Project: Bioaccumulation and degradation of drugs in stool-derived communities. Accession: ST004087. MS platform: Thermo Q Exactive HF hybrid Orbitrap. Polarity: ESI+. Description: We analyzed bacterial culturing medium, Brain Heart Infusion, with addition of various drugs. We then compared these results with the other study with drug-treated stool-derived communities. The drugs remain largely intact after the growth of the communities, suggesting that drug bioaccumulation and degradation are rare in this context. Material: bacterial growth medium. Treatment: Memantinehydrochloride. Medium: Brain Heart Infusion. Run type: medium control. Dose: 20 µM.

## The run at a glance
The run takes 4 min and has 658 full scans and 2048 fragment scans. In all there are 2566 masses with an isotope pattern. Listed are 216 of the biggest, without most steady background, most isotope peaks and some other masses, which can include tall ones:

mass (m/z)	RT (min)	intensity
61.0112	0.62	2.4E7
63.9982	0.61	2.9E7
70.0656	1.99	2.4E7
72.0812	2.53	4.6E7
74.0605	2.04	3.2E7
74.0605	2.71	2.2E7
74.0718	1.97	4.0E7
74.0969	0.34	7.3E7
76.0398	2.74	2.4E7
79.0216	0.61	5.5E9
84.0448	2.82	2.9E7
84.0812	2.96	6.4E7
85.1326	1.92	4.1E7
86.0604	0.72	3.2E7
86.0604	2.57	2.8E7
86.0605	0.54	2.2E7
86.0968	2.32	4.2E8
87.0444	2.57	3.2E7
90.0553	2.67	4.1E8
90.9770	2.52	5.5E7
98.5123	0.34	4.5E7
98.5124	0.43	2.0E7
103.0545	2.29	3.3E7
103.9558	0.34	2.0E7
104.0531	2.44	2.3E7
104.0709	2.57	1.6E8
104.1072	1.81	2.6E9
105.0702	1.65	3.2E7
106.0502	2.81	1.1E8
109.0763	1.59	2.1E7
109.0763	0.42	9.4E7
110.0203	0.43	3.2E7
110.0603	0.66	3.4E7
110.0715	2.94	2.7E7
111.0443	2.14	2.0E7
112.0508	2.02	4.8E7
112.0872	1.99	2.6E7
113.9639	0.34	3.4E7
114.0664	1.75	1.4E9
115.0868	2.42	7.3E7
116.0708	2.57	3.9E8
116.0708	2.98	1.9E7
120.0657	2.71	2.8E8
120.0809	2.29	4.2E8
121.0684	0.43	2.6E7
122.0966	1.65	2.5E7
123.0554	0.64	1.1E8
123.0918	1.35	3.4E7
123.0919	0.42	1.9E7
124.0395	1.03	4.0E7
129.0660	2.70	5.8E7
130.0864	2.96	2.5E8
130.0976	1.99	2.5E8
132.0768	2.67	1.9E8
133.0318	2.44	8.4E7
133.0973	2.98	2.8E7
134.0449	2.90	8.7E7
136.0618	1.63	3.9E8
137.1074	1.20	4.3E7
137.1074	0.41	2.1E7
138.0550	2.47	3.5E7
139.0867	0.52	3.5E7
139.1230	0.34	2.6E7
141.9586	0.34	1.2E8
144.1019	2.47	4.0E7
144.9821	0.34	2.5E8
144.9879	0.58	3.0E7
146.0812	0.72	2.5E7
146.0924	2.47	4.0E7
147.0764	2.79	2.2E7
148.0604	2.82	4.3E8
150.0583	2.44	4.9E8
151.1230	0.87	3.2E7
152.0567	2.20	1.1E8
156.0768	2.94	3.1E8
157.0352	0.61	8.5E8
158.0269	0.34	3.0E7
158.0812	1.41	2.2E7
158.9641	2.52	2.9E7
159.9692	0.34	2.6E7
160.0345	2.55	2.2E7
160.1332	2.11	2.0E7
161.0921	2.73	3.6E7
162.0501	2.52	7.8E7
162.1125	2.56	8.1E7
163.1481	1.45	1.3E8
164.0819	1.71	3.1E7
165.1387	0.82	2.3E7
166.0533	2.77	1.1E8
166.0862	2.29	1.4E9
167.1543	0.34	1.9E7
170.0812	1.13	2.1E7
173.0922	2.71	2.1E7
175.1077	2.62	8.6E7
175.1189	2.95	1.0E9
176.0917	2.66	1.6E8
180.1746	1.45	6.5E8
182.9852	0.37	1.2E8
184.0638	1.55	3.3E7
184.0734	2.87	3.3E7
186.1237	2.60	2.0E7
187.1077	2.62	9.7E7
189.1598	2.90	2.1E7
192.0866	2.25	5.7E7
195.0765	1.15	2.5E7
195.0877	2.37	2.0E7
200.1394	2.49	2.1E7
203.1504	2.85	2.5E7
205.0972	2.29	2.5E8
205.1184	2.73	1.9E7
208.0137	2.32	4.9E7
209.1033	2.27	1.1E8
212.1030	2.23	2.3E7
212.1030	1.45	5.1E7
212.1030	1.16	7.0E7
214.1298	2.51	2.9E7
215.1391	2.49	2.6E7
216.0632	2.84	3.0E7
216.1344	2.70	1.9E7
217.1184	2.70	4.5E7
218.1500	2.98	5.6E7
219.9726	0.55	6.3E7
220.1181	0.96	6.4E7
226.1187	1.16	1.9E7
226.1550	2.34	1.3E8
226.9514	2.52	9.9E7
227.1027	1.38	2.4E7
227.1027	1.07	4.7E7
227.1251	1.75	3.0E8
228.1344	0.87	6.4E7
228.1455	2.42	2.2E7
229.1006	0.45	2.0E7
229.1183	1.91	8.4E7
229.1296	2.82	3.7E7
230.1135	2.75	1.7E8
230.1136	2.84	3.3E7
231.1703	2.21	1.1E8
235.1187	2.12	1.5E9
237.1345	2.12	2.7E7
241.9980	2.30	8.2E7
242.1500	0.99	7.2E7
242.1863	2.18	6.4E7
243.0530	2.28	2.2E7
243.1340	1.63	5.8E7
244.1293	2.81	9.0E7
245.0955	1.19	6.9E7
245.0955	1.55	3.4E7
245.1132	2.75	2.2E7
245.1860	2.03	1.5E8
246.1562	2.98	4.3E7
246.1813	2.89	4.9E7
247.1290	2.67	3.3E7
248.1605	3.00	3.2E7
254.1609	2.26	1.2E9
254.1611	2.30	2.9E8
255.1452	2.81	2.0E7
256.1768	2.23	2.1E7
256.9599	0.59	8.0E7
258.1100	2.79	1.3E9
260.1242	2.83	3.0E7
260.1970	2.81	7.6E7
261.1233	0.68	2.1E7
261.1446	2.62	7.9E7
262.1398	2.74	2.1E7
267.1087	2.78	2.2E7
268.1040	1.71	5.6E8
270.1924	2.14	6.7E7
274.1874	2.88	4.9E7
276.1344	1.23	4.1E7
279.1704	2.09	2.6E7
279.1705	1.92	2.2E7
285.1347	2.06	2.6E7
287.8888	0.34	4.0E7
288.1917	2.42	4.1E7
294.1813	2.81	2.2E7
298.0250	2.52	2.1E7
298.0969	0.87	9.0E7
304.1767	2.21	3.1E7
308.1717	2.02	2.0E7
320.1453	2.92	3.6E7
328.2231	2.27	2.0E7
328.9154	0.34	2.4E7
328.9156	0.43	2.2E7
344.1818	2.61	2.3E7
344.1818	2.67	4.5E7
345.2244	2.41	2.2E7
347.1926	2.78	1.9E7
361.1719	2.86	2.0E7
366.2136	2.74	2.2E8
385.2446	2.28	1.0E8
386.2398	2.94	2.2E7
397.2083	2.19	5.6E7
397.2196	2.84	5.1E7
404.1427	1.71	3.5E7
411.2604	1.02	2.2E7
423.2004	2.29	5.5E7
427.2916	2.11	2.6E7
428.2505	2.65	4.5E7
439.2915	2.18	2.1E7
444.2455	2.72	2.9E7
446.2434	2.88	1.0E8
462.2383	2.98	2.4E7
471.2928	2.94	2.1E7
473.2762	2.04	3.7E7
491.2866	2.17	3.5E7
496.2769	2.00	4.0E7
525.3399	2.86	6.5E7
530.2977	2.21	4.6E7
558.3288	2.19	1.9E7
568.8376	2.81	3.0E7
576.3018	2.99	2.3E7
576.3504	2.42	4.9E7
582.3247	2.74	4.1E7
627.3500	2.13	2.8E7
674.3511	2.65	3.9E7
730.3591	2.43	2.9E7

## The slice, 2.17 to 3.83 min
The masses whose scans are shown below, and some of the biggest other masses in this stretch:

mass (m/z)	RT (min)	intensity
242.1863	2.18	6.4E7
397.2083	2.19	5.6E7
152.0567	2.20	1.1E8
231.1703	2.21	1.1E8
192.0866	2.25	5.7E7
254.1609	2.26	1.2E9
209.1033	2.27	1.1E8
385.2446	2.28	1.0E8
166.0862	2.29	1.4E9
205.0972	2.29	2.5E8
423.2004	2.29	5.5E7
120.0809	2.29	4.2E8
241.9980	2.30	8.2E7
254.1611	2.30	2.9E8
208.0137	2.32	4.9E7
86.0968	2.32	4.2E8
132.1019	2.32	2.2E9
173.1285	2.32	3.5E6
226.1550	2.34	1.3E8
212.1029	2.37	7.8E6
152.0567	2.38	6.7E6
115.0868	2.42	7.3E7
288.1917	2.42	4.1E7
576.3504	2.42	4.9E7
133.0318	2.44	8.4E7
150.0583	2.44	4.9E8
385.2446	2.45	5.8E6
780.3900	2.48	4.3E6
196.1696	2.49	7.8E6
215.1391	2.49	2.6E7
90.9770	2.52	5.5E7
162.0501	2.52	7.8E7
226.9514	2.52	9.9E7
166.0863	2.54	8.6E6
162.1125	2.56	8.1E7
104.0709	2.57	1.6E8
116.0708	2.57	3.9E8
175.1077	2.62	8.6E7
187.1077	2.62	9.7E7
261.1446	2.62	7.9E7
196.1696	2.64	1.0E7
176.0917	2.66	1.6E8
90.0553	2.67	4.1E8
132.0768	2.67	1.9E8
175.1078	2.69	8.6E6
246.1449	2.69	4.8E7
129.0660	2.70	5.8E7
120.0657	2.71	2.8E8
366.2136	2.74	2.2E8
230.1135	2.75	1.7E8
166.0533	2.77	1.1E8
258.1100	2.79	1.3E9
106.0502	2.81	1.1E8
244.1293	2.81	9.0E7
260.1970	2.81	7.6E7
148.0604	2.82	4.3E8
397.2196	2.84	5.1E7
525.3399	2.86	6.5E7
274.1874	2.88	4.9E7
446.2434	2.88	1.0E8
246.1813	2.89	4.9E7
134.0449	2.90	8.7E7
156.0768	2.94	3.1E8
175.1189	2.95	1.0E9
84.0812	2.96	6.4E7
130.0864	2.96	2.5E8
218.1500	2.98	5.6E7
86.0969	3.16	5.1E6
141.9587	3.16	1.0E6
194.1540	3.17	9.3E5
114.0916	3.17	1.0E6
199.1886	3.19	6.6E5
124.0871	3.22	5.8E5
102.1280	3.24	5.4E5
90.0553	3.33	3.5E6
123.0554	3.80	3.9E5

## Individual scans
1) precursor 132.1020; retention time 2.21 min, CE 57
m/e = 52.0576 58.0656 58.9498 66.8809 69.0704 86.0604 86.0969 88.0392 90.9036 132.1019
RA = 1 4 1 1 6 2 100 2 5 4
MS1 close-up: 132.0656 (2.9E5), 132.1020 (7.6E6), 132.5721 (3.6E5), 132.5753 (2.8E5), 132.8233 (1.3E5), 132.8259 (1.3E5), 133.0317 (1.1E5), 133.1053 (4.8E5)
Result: Composition C6H14NO2+; not identified further. Estimated probability 1.00. Class: Carboxylic acids and derivatives.
Assigned peaks: 132.1019 precursor; 86.0969 C5H12N+ (CH2O2 lost); 69.0704 C5H9+ (CH5NO2 lost); 58.0656 C3H8N+ (C3H6O2 lost)

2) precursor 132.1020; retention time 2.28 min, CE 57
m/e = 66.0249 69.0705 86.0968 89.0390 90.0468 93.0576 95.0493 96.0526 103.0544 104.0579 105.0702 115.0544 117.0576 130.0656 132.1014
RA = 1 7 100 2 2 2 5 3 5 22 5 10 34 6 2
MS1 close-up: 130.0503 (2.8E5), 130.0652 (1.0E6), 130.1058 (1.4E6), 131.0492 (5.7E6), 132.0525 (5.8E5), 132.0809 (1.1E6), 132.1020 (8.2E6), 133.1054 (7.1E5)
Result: Ion C6H14NO2+, likely [M+H]+ of C6H13NO2; structure open. Estimated probability 0.95. Class: Carboxylic acids and derivatives.
Assigned peaks: 132.1014 precursor; 86.0968 C5H12N+ (CH2O2 lost); 69.0705 C5H9+ (CH5NO2 lost)
Structure candidates for C6H13NO2 [M+H]+, most likely first: Isoleucine, CCC(C)C(N)C(=O)O, p=31%; Leucine, CC(C)CC(N)C(=O)O, p=5%; other, p=64%

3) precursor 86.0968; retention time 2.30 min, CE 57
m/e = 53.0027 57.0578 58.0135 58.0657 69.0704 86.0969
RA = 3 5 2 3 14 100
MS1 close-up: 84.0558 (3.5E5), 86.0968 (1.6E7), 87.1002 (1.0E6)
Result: Comes out with scan 2, which has this ion among its fragments, so it may be a piece broken off in the ion source. Going by this scan only: Composition C5H12N+; not identified further. Estimated probability 0.92.
Assigned peaks: 86.0969 precursor; 69.0704 C5H9+ (NH3 lost); 58.0657 C3H8N+ (C2H4 lost)
Structure candidates for C5H11N [M+H]+, most likely first: Piperidine, C1CCNCC1, p=27%; 2,2-dimethylpropan-1-imine, CC(C)(C)C=N, p=5%; 3-methylbut-3-en-2-amine, C=C(C)C(C)N, p=5%; other, p=63%

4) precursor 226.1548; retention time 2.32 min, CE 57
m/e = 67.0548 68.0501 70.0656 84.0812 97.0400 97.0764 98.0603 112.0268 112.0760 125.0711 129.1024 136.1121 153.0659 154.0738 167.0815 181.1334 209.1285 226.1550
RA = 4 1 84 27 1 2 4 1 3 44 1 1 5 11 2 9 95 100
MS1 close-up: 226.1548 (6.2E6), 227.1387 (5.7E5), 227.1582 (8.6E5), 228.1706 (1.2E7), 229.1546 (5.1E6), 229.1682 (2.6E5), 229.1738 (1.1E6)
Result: Ion C11H20N3O2+, likely [M+H]+ of C11H19N3O2; structure open. Estimated probability 0.83. Class: Carboxylic acids and derivatives.
Assigned peaks: 226.1550 precursor; 209.1285 C11H17N2O2+ (NH3 lost); 181.1334 C10H17N2O+ (CH3NO lost); 154.0738 C7H10N2O2+•; 153.0659 C7H9N2O2+ (C4H11N lost); 125.0711 C6H9N2O+; 98.0603 C5H8NO+; 84.0812 C5H10N+; 70.0656 C4H8N+; 67.0548 C5H7+

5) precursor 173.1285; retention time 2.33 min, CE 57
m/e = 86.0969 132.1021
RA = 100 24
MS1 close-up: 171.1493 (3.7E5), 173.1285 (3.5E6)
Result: Composition C8H17N2O2+; not identified further. Estimated probability 0.98. Class: Carboxylic acids and derivatives. Possibly formed in the source.
Assigned peaks: 132.1021 C6H14NO2+ (C2H3N lost); 86.0969 C5H12N+ (C3H5NO2 lost)

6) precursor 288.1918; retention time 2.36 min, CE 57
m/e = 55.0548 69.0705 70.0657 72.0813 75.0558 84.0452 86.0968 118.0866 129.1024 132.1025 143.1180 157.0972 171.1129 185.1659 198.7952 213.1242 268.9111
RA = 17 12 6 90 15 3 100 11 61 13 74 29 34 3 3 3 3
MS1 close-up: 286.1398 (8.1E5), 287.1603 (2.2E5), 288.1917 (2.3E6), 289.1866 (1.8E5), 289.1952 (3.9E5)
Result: Ion C13H26N3O4+, likely [M+H]+ of C13H25N3O4; structure open. Estimated probability 0.93. Class: Carboxylic acids and derivatives.
Assigned peaks: 171.1129 C8H15N2O2+; 157.0972 C7H13N2O2+; 143.1180 C7H15N2O+; 132.1025 C6H14NO2+; 129.1024 C6H13N2O+; 118.0866 C5H12NO2+; 86.0968 C5H12N+; 75.0558 C2H7N2O+; 72.0813 C4H10N+; 70.0657 C4H8N+; 69.0705 C5H9+; 55.0548 C4H7+
Structure candidates for C13H25N3O4 [M+H]+, most likely first: Gly-Val-Leu, CC(C)CC(NC(=O)C(NC(=O)CN)C(C)C)C(=O)O, p=31%; Gly-Val-Ile, CCC(C)C(NC(=O)C(NC(=O)CN)C(C)C)C(=O)O, p=7%; other, p=62%

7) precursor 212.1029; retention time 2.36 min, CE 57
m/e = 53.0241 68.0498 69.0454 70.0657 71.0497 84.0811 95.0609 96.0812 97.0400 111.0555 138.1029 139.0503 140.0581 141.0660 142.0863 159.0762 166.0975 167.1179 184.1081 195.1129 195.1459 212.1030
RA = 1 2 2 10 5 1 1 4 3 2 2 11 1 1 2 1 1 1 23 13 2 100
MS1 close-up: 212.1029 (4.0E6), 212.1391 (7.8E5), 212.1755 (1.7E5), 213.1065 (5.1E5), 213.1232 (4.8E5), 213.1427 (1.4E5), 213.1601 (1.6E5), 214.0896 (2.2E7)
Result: Composition C9H14N3O3+; not identified further. Estimated probability 0.98.
Assigned peaks: 212.1030 precursor; 184.1081 C8H14N3O2+ (CO lost); 166.0975 C8H12N3O+ (CH2O2 lost); 142.0863 C7H12NO2+ (C2H2N2O lost); 141.0660 C6H9N2O2+ (C3H5NO lost); 139.0503 C6H7N2O2+ (C3H7NO lost); 138.1029 C7H12N3+ (C2H2O3 lost); 111.0555 C5H7N2O+; 97.0400 C4H5N2O+; 96.0812 C6H10N+; 95.0609 C5H7N2+; 84.0811 C5H10N+; 71.0497 C4H7O+; 70.0657 C4H8N+; 69.0454 C3H5N2+; 68.0498 C4H6N+

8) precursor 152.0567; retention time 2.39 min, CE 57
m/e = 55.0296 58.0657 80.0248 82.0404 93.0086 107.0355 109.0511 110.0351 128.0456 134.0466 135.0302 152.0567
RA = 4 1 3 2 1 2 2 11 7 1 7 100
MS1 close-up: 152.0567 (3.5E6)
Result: Composition C5H6N5O+; not identified further. Estimated probability 1.00. Class: Imidazopyrimidines.
Assigned peaks: 152.0567 precursor; 135.0302 C5H3N4O+ (NH3 lost); 134.0466 C5H4N5+ (H2O lost); 110.0351 C4H4N3O+ (CH2N2 lost); 109.0511 C4H5N4+ (HNCO lost); 107.0355 C4H3N4+ (CH3NO lost); 93.0086 C4HN2O+ (CH5N3 lost); 82.0404 C3H4N3+ (C2H2N2O lost); 80.0248 C3H2N3+ (C2H4N2O lost); 55.0296 C2H3N2+ (C3H3N3O lost)

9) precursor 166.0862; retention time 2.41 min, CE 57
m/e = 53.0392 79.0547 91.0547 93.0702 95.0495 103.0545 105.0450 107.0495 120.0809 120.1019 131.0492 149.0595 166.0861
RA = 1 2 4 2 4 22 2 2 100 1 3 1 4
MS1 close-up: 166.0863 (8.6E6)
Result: Level 2: Phenylalanine | C9H11NO2 | [M+H]+ | NC(Cc1ccccc1)C(=O)O. (Carboxylic acids and derivatives).
Assigned peaks: 166.0861 precursor; 131.0492 C9H7O+ (H2O + NH3 lost); 120.0809 C8H10N+ (CH2O2 lost); 107.0495 C7H7O+ (C2H5NO lost); 103.0545 C8H7+ (CH5NO2 lost); 93.0702 C7H9+ (C2H3NO2 lost); 91.0547 C7H7+ (C2H5NO2 lost); 79.0547 C6H7+ (C3H5NO2 lost)

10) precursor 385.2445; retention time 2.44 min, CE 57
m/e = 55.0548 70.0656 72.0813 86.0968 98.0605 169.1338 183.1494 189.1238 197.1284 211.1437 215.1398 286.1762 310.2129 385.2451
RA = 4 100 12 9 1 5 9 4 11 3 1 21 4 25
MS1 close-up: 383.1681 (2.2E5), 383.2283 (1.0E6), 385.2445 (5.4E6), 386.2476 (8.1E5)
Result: Ion C18H33N4O5+, likely [M+H]+ of C18H32N4O5; structure open. Estimated probability 0.99. Class: Polypeptides.
Assigned peaks: 385.2451 precursor; 286.1762 C13H24N3O4+ (C5H9NO lost); 197.1284 C10H17N2O2+; 183.1494 C10H19N2O+; 169.1338 C9H17N2O+; 86.0968 C5H12N+; 72.0813 C4H10N+; 70.0656 C4H8N+; 55.0548 C4H7+
Structure candidates for C18H32N4O5 [M+H]+, most likely first: CC(C)CC(NC(=O)C1CCCN1C(=O)C(N)C(C)C)C(=O)NCC(=O)O (in silico), p=14%; CCC(C)C(NC(=O)C1CCCN1C(=O)C(N)C(C)C)C(=O)NCC(=O)O (in silico), p=5%; other, p=81%

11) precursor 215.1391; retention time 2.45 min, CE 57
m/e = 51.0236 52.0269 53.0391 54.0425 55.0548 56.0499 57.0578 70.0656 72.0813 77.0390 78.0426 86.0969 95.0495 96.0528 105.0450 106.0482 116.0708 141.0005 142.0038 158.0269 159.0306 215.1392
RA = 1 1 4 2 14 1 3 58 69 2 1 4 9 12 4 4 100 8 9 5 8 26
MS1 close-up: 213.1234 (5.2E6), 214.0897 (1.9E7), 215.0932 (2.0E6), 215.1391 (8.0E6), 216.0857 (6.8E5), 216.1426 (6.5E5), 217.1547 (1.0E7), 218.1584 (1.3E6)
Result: [M+H]+ of C10H18N2O3. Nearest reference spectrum Valylproline, CC(C)C(N)C(=O)N1CCCC1C(=O)O; the fit is partial, so an isomer is as likely. Class: Organic acids and derivatives > Carboxylic acids and derivatives.
Assigned peaks: 215.1392 precursor; 116.0708 C5H10NO2+ (C5H9NO lost); 86.0969 C5H12N+; 72.0813 C4H10N+; 70.0656 C4H8N+; 55.0548 C4H7+

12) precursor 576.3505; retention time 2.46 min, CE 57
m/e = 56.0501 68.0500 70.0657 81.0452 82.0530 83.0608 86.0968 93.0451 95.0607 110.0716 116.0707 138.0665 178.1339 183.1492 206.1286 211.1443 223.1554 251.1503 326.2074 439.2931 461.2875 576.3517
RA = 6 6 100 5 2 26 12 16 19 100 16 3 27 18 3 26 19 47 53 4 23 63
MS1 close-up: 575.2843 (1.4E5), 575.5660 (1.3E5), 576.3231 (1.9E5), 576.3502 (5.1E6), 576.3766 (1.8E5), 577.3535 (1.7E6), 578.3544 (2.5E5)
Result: Ion C28H46N7O6+, likely [M+H]+ of C28H45N7O6; structure open. Estimated probability 0.97. Class: Polypeptides.
Assigned peaks: 576.3517 precursor; 461.2875 C23H37N6O4+; 211.1443 C11H19N2O2+; 183.1492 C10H19N2O+; 178.1339 C10H16N3+; 116.0707 C5H10NO2+; 110.0716 C5H8N3+; 95.0607 C5H7N2+; 93.0451 C5H5N2+; 86.0968 C5H12N+; 83.0608 C4H7N2+; 81.0452 C4H5N2+; 70.0657 C4H8N+; 68.0500 C4H6N+; 56.0501 C3H6N+

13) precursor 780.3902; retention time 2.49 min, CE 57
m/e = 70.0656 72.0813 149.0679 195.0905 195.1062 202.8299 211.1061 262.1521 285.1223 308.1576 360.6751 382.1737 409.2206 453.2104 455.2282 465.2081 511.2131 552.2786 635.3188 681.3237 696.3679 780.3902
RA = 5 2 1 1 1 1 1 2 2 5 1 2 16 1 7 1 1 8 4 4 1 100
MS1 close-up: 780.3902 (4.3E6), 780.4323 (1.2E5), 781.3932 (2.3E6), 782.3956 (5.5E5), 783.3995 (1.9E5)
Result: Ion C37H55N7NaO10+, likely [M+Na]+ of C37H55N7O10; structure open. Estimated probability 0.91. Class: Carboxylic acids and derivatives.
Assigned peaks: 780.3902 precursor; 681.3237 C32H46N6NaO9+ (C5H9NO lost); 511.2131 C19H32N6NaO9+; 465.2081 C18H30N6NaO7+; 308.1576 C10H22N5O6+; 285.1223 C14H18N2NaO3+; 262.1521 C9H20N5O4+; 211.1061 C8H16N2NaO3+; 195.0905 C11H12N2Na+; 72.0813 C4H10N+; 70.0656 C4H8N+

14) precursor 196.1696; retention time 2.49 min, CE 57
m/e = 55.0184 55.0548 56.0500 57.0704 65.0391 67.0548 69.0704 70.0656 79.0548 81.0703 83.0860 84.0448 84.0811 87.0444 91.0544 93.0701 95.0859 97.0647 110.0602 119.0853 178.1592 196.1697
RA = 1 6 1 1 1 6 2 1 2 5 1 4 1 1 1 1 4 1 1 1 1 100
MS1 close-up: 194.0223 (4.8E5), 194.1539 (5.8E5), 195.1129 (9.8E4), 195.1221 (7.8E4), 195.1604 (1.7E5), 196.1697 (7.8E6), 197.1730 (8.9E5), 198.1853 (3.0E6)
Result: Ion C12H22NO+, likely [M+H]+ of C12H21NO; structure open. Estimated probability 0.75.
Assigned peaks: 196.1697 precursor; 178.1592 C12H20N+ (H2O lost); 119.0853 C9H11+; 110.0602 C6H8NO+ (C6H14 lost); 97.0647 C6H9O+ (C6H13N lost); 95.0859 C7H11+; 93.0701 C7H9+; 91.0544 C7H7+; 84.0811 C5H10N+; 84.0448 C4H6NO+; 83.0860 C6H11+; 81.0703 C6H9+; 79.0548 C6H7+; 70.0656 C4H8N+; 69.0704 C5H9+; 67.0548 C5H7+; 65.0391 C5H5+; 57.0704 C4H9+; 56.0500 C3H6N+; 55.0548 C4H7+; 55.0184 C3H3O+
Structure candidates for C12H21NO [M+H]+, most likely first: 5-[(E)-oct-1-enyl]pyrrolidin-2-one, CCCCCCC=CC1CCC(=O)N1, p=16%; other, p=84%

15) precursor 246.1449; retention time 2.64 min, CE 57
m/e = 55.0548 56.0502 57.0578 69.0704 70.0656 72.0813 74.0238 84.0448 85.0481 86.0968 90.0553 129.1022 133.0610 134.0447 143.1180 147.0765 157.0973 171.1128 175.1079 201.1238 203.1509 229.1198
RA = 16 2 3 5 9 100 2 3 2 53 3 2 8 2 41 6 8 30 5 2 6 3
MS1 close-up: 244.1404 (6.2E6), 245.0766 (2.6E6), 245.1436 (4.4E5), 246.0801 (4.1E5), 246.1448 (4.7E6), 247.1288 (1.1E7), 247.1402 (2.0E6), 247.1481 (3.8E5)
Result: Ion C10H20N3O4+, likely [M+H]+ of C10H19N3O4; structure open. Estimated probability 1.00.
Assigned peaks: 175.1079 C7H15N2O3+ (C3H5NO lost); 171.1128 C8H15N2O2+ (C2H5NO2 lost); 157.0973 C7H13N2O2+ (C3H7NO2 lost); 147.0765 C5H11N2O3+ (C5H9NO lost); 143.1180 C7H15N2O+; 133.0610 C4H9N2O3+; 86.0968 C5H12N+; 72.0813 C4H10N+; 70.0656 C4H8N+; 69.0704 C5H9+; 55.0548 C4H7+

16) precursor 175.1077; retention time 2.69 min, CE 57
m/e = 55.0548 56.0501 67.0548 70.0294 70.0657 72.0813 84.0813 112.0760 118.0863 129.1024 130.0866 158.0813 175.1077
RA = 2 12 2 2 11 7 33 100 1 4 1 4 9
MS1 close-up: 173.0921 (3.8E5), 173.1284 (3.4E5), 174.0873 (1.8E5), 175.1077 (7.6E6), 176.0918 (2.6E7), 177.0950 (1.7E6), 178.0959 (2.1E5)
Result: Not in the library, but it fragments like Lys-C4:0 (CCCC(=O)NC(CCCCN)C(=O)O) offset by -42.0470 = -C3H6. Formula C7H14N2O3, [M+H]+. The scaffold is a hypothesis.
Assigned peaks: 175.1077 precursor; 158.0813 C7H12NO3+ (NH3 lost); 130.0866 C6H12NO2+ (CH3NO lost); 129.1024 C6H13N2O+ (CH2O2 lost); 112.0760 C6H10NO+ (CH5NO2 lost); 84.0813 C5H10N+ (C2H5NO3 lost); 72.0813 C4H10N+; 70.0657 C4H8N+; 70.0294 C3H4NO+

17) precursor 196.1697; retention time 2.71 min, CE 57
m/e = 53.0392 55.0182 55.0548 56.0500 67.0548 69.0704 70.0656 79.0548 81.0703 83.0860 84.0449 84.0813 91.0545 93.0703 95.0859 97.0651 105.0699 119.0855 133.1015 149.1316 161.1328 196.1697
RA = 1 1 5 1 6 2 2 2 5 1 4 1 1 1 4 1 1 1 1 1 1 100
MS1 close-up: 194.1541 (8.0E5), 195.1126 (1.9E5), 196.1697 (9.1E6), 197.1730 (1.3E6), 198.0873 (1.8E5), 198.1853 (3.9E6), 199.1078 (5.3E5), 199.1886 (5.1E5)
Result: Ion C12H22NO+, likely [M+H]+ of C12H21NO; structure open. Estimated probability 0.75.
Assigned peaks: 196.1697 precursor; 161.1328 C12H17+ (H2O + NH3 lost); 133.1015 C10H13+; 119.0855 C9H11+; 105.0699 C8H9+; 97.0651 C6H9O+ (C6H13N lost); 95.0859 C7H11+; 93.0703 C7H9+; 91.0545 C7H7+; 84.0813 C5H10N+; 84.0449 C4H6NO+; 83.0860 C6H11+; 81.0703 C6H9+; 79.0548 C6H7+; 70.0656 C4H8N+; 69.0704 C5H9+; 67.0548 C5H7+; 56.0500 C3H6N+; 55.0548 C4H7+; 55.0182 C3H3O+; 53.0392 C4H5+
Structure candidates for C12H21NO [M+H]+, most likely first: 5-[(E)-oct-1-enyl]pyrrolidin-2-one, CCCCCCC=CC1CCC(=O)N1, p=16%; other, p=84%

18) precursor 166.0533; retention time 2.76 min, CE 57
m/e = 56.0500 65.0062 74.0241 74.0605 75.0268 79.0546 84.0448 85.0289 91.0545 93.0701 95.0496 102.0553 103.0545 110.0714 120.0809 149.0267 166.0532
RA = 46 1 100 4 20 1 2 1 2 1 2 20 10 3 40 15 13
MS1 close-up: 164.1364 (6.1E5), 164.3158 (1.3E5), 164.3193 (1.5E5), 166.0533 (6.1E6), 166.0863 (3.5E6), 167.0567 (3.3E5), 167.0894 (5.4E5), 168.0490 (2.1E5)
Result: Composition C5H12NO3S+; not identified further. Estimated probability 1.00. Class: Carboxylic acids and derivatives.
Assigned peaks: 166.0532 precursor; 149.0267 C5H9O3S+ (NH3 lost); 102.0553 C4H8NO2+ (CH4OS lost); 74.0241 C2H4NO2+ (C3H8OS lost); 56.0500 C3H6N+

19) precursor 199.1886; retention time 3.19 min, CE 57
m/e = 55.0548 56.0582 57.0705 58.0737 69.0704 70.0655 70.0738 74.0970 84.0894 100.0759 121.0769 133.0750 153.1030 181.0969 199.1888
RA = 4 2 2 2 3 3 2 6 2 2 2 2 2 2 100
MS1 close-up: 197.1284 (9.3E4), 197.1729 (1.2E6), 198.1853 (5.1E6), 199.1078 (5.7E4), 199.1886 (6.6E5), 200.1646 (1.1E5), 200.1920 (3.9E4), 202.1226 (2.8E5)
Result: [M+H]+ of C12H23NO, probably Azacyclotridecan-2-one, O=C1CCCCCCCCCCCN1. What was isolated is the M+1 isotope of that ion. Estimated probability 0.72.

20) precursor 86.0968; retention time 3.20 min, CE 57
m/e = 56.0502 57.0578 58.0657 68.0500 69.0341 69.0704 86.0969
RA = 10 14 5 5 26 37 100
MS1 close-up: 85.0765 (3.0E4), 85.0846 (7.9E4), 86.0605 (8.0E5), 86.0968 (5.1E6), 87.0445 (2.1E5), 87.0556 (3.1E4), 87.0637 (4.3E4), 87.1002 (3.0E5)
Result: Ion C5H12N+, likely [M+H]+ of C5H11N; structure open. Estimated probability 0.80.
Assigned peaks: 86.0969 precursor; 69.0704 C5H9+ (NH3 lost); 58.0657 C3H8N+ (C2H4 lost); 56.0502 C3H6N+ (C2H6 lost)
Structure candidates for C5H11N [M+H]+, most likely first: pentan-2-imine, CCCC(C)=N, p=15%; Piperidine, C1CCNCC1, p=10%; other, p=75%

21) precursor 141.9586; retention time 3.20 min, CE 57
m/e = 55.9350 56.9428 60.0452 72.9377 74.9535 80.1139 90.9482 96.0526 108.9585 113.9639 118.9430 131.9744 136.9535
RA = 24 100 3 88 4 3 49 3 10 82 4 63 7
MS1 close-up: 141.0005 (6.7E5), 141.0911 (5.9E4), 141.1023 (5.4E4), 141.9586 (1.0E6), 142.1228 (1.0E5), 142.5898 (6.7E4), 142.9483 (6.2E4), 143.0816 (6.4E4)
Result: Likely inorganic or metal-containing ion. Estimated probability 0.80.

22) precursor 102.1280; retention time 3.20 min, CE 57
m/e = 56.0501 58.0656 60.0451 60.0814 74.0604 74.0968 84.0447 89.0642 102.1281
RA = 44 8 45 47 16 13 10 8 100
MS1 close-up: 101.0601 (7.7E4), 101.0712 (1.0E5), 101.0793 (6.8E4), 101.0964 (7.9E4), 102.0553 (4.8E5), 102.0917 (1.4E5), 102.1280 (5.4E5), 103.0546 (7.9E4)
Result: Composition C6H16N+; not identified further. The spectrum may be mixed.

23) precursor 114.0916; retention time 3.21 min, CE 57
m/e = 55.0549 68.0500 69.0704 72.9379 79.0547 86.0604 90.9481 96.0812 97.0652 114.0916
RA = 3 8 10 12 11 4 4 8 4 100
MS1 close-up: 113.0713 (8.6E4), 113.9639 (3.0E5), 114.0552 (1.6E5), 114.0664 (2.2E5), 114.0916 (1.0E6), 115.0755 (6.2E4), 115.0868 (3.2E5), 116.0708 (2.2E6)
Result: [M+H]+ of C6H11NO; best candidate, uncertain: Caprolactam, OC1=NCCCCC1. Estimated probability 0.67.
Assigned peaks: 114.0916 precursor; 97.0652 C6H9O+ (NH3 lost); 96.0812 C6H10N+ (H2O lost); 86.0604 C4H8NO+ (C2H4 lost); 79.0547 C6H7+ (H2O + NH3 lost); 69.0704 C5H9+ (CH3NO lost); 68.0500 C4H6N+ (C2H6O lost); 55.0549 C4H7+ (C2H5NO lost)
Structure candidates, most likely first: Caprolactam, OC1=NCCCCC1 as [M+H]+, p=67%; Aminocaproic acid, NCCCCCC(=O)O as [M+H-H2O]+, p=4%; other, p=29%

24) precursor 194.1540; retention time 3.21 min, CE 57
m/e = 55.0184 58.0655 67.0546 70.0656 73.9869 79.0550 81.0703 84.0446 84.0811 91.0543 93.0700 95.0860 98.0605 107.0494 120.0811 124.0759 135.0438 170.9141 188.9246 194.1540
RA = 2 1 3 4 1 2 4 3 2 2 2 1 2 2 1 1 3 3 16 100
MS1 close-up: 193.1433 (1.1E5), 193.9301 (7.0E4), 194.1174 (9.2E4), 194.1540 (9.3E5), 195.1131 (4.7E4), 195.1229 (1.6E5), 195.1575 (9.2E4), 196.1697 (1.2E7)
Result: Composition C12H20NO+; not identified further. Estimated probability 0.99.
Assigned peaks: 194.1540 precursor; 124.0759 C7H10NO+ (C5H10 lost); 120.0811 C8H10N+ (C4H10O lost); 107.0494 C7H7O+ (C5H13N lost); 98.0605 C5H8NO+ (C7H12 lost); 95.0860 C7H11+ (C5H9NO lost); 93.0700 C7H9+; 91.0543 C7H7+; 84.0811 C5H10N+; 84.0446 C4H6NO+; 81.0703 C6H9+; 79.0550 C6H7+; 70.0656 C4H8N+; 67.0546 C5H7+; 58.0655 C3H8N+; 55.0184 C3H3O+

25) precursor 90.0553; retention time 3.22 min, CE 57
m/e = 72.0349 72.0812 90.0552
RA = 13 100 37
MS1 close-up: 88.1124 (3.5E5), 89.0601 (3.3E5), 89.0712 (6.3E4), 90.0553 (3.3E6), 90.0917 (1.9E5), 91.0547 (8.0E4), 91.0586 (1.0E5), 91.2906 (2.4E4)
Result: Composition C3H8NO2+; not identified further. A better scan would help confirm this. Much of the strong signal is not assigned to this ion.

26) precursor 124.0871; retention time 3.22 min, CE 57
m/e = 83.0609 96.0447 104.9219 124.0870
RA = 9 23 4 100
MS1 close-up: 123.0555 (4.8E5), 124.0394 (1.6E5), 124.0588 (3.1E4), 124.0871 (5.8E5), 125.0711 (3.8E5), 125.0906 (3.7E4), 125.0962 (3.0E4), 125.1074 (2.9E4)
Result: Composition C6H10N3+; not identified further. A better scan would help confirm this.

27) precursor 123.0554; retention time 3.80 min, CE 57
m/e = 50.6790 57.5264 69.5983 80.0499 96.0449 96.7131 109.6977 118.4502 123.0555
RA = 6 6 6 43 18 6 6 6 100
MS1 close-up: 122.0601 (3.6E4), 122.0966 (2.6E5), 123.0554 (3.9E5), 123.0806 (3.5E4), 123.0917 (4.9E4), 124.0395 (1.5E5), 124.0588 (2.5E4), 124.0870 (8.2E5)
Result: [M+H]+ of C6H6N2O, probably Nicotinamide, NC(=O)c1cccnc1. Estimated probability 0.88. Class: Pyridines and derivatives.
Assigned peaks: 123.0555 precursor; 96.0449 C5H6NO+ (HCN lost); 80.0499 C5H6N+ (HNCO lost)
Structure candidates for C6H6N2O [M+H]+, most likely first: Nicotinamide, NC(=O)c1cccnc1, p=88%; Isonicotinamide, NC(=O)c1ccncc1, p=8%; other, p=4%

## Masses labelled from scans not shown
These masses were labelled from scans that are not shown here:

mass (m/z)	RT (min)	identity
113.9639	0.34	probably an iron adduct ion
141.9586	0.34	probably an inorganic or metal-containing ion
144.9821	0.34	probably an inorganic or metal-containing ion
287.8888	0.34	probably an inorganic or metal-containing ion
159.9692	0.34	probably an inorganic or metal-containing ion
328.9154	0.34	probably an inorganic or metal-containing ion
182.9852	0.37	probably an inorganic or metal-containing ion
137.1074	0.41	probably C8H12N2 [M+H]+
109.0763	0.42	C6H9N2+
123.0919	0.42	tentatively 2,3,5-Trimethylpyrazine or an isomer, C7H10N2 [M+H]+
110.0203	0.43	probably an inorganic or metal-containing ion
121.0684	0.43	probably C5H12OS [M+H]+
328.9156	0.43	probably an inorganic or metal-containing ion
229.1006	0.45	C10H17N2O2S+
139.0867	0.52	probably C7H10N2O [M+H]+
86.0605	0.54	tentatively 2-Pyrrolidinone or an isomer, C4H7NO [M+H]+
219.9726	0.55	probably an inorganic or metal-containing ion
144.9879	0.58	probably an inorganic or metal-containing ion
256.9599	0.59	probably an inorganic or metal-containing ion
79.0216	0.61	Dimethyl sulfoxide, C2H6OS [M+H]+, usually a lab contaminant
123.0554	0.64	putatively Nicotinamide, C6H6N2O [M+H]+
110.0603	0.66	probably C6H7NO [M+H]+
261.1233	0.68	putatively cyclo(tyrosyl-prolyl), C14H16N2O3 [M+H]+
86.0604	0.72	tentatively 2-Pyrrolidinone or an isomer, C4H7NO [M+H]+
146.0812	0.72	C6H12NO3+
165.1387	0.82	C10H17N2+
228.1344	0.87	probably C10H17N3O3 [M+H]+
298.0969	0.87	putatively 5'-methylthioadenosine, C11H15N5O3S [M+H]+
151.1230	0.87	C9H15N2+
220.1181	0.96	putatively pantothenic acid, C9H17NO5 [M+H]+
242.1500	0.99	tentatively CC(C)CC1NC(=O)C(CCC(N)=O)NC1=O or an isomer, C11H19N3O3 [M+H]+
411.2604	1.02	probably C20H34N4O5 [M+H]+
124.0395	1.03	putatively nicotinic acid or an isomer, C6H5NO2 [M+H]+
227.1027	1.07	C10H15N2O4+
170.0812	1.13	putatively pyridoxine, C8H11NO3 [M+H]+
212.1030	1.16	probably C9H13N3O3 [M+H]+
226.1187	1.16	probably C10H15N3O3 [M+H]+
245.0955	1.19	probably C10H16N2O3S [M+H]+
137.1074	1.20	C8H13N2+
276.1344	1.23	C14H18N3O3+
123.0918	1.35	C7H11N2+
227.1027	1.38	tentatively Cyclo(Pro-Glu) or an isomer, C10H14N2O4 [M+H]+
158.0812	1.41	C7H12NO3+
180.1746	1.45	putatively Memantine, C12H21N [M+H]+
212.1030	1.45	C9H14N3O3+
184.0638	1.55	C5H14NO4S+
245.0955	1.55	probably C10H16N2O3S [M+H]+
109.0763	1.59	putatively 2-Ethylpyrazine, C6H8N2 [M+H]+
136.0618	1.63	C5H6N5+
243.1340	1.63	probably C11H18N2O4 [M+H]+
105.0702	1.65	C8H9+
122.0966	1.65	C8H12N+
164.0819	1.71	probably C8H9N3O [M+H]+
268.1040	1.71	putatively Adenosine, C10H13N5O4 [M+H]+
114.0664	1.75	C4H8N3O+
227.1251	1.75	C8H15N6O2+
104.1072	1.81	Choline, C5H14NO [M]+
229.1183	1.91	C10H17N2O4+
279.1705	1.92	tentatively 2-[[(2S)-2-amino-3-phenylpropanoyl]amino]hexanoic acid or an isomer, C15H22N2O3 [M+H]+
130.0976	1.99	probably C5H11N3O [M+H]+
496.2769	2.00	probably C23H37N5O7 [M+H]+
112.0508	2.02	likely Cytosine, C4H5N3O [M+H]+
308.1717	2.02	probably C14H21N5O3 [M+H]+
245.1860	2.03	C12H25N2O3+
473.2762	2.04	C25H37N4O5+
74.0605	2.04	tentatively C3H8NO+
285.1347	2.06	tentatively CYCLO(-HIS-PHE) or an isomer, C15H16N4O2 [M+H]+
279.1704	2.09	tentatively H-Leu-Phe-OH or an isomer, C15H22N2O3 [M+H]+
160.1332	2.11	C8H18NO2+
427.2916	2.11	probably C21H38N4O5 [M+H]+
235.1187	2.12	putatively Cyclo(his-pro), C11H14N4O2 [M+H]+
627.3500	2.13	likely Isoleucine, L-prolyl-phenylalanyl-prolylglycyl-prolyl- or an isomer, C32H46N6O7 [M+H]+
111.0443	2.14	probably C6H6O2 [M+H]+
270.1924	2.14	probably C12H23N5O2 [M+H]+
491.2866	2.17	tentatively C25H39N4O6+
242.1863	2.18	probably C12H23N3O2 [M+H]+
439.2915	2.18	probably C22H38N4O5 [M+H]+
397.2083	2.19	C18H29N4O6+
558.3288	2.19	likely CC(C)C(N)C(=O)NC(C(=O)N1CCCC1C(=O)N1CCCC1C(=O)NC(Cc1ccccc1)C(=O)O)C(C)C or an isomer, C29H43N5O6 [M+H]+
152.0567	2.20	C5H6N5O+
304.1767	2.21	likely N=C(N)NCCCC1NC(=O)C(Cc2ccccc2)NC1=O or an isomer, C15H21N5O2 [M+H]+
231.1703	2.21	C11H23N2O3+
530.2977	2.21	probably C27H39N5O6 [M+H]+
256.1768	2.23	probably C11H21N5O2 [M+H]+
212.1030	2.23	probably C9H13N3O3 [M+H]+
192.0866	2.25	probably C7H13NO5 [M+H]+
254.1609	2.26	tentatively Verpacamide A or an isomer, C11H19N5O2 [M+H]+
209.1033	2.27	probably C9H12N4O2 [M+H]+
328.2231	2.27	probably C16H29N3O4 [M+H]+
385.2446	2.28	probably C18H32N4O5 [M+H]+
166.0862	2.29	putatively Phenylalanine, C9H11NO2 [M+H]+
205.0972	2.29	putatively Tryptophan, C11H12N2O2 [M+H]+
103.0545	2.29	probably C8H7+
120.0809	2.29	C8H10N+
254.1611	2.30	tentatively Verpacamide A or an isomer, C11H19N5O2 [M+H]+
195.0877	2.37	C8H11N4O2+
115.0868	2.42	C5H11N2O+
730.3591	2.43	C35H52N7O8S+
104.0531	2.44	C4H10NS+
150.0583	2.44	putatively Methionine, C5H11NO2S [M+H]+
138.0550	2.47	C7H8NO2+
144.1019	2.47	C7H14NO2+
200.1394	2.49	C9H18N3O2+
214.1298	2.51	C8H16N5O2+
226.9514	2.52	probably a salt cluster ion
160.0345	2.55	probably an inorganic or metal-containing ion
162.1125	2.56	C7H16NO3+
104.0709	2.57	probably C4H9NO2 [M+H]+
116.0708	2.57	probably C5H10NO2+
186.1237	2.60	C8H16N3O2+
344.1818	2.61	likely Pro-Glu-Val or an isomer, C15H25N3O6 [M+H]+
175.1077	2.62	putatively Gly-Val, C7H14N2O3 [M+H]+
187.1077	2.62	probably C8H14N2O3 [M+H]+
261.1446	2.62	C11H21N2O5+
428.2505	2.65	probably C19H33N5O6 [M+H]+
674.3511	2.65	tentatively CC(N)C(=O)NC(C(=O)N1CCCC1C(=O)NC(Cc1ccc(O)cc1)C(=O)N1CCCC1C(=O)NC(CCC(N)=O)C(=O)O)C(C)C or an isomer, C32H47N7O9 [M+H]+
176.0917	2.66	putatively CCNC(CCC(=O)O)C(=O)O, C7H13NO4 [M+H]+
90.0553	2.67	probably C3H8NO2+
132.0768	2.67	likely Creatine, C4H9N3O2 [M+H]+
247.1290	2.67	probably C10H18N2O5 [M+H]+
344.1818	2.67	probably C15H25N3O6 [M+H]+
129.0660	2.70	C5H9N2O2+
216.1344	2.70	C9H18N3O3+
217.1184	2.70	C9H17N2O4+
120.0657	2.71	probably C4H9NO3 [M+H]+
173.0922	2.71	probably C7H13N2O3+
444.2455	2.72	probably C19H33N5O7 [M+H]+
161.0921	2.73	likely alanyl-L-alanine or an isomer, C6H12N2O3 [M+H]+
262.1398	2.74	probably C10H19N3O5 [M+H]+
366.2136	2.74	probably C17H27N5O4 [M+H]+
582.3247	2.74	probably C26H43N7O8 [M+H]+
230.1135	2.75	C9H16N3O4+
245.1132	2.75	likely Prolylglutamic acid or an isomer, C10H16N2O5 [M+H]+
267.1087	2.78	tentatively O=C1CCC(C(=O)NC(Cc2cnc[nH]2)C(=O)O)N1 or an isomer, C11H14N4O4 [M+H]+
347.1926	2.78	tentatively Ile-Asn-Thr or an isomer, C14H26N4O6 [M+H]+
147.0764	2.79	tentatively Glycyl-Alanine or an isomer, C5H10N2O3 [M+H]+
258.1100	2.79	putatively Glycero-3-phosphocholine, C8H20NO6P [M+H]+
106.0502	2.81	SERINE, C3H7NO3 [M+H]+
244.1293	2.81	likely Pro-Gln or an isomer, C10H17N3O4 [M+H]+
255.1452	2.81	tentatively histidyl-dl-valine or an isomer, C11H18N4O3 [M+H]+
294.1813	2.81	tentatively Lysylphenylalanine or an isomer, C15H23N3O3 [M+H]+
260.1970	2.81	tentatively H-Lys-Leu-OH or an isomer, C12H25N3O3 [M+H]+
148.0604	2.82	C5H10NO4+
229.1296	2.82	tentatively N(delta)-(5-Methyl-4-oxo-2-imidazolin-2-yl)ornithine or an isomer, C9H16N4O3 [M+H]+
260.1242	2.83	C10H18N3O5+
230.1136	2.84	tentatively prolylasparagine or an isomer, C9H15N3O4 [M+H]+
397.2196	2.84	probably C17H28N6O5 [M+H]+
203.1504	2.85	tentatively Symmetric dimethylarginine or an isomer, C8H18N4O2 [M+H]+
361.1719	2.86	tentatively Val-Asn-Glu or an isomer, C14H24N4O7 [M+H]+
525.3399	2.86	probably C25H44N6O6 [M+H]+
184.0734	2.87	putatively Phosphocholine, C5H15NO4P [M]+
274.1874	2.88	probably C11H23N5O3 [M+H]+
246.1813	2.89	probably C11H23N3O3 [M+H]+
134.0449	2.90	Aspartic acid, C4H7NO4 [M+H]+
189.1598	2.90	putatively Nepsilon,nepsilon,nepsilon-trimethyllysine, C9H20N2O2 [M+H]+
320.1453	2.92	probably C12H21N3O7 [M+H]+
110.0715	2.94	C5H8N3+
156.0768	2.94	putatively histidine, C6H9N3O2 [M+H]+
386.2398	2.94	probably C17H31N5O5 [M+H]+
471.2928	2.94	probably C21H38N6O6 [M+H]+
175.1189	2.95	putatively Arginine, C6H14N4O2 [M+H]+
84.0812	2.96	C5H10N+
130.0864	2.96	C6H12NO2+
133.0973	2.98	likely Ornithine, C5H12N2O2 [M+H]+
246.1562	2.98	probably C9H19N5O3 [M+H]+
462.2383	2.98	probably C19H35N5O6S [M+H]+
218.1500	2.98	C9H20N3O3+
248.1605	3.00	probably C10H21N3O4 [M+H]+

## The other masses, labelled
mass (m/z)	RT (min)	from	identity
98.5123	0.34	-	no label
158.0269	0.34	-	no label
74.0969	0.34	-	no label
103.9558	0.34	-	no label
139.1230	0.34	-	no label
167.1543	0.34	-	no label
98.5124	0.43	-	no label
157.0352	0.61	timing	probably [2M+H]+ of the molecule that gives 79.0216 (Dimethyl sulfoxide), usually a lab contaminant
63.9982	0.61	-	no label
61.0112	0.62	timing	probably [M+H-H2O]+ of the molecule that gives 79.0216 (Dimethyl sulfoxide), usually a lab contaminant
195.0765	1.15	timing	probably [M+H-NH3]+ of the molecule that gives 212.1030 (C9H13N3O3)
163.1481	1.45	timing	probably [M+H-NH3]+ of the molecule that gives 180.1746 (putatively Memantine)
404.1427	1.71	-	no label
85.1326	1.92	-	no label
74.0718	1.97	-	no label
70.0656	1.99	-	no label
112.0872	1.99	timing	probably [M+H-H2O]+ of the molecule that gives 130.0976 (C5H11N3O)
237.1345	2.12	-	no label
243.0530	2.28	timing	probably [M+K]+ of the molecule that gives 205.0972 (putatively Tryptophan)
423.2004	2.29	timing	probably [M+K]+ of the molecule that gives 385.2446 (C18H32N4O5)
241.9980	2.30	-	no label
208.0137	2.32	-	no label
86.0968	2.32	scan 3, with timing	C5H12N+, probably an in-source fragment of the molecule that gives 132.1019 (C6H13NO2)
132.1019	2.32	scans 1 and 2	probably C6H13NO2 [M+H]+
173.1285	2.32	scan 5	C8H17N2O2+
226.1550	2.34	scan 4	probably C11H19N3O2 [M+H]+
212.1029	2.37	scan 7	C9H14N3O3+
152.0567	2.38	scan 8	C5H6N5O+
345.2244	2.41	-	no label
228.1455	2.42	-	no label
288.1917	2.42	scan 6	probably C13H25N3O4 [M+H]+
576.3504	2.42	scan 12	probably C28H45N7O6 [M+H]+
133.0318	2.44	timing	probably [M+H-NH3]+ of the molecule that gives 150.0583 (putatively Methionine)
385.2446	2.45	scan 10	probably C18H32N4O5 [M+H]+
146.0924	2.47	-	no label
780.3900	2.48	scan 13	probably C37H55N7O10 [M+Na]+
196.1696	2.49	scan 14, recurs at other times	probably C12H21NO [M+H]+ (perhaps background, or a peak's tail)
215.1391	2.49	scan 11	tentatively Valylproline or an isomer, C10H18N2O3 [M+H]+
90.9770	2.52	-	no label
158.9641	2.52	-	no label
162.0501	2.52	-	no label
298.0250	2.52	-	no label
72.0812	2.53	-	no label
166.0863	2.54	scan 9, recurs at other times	putatively Phenylalanine, C9H11NO2 [M+H]+ (perhaps background, or a peak's tail)
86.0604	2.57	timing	probably [M+H-H2O]+ of the molecule that gives 104.0709 (C4H9NO2)
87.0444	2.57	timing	probably [M+H-NH3]+ of the molecule that gives 104.0709 (C4H9NO2)
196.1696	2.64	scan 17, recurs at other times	probably C12H21NO [M+H]+ (perhaps background, or a peak's tail)
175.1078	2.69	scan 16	probably C7H14N2O3 [M+H]+
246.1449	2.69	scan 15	probably C10H19N3O4 [M+H]+
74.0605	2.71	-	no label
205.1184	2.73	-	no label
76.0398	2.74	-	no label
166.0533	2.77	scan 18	C5H12NO3S+
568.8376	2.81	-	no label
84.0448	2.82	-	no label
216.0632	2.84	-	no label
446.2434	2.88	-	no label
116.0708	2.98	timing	probably [M+H-NH3]+ of the molecule that gives 133.0973 (likely Ornithine)
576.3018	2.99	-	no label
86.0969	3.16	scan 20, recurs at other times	probably C5H11N [M+H]+ (perhaps background, or a peak's tail)
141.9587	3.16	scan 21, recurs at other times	probably an inorganic or metal-containing ion (perhaps background, or a peak's tail)
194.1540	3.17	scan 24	C12H20NO+
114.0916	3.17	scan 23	tentatively Caprolactam, C6H11NO [M+H]+, usually a lab contaminant
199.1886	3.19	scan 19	perhaps an isotope peak of C12H24NO+
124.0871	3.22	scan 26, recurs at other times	probably C6H10N3+ (perhaps background, or a peak's tail)
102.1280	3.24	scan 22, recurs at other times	probably C6H16N+ (the spectrum may be mixed) (perhaps background, or a peak's tail)
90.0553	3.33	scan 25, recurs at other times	probably C3H8NO2+ (the spectrum may be mixed) (perhaps background, or a peak's tail)
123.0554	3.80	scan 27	likely Nicotinamide, C6H6N2O [M+H]+

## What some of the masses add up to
- At 0.61 min, 3 masses probably come from one molecule, Dimethyl sulfoxide (C2H6OS), usually a lab contaminant: 79.0216 [M+H]+, 61.0112 [M+H-H2O]+ and 157.0352 [2M+H]+.
- At 1.16 min, 2 masses probably come from one molecule, C9H13N3O3: 212.1030 [M+H]+ and 195.0765 [M+H-NH3]+.
- At 1.45 min, 2 masses probably come from one molecule, putatively Memantine (C12H21N): 180.1746 [M+H]+ and 163.1481 [M+H-NH3]+.
- At 1.99 min, 2 masses probably come from one molecule, C5H11N3O: 130.0976 [M+H]+ and 112.0872 [M+H-H2O]+.
- At 2.28 min, 2 masses probably come from one molecule, C18H32N4O5: 385.2446 [M+H]+ and 423.2004 [M+K]+.
- At 2.29 min, 2 masses probably come from one molecule, putatively Tryptophan (C11H12N2O2): 205.0972 [M+H]+ and 243.0530 [M+K]+.
- At 2.32 min, 2 masses probably come from one molecule, C6H13NO2: 132.1019 [M+H]+ and 86.0968 fragment.
- At 2.44 min, 2 masses probably come from one molecule, putatively Methionine (C5H11NO2S): 150.0583 [M+H]+ and 133.0318 [M+H-NH3]+.
- At 2.57 min, 3 masses probably come from one molecule, C4H9NO2: 104.0709 [M+H]+, 86.0604 [M+H-H2O]+ and 87.0444 [M+H-NH3]+.
- At 2.98 min, 2 masses probably come from one molecule, likely Ornithine (C5H12N2O2): 133.0973 [M+H]+ and 116.0708 [M+H-NH3]+.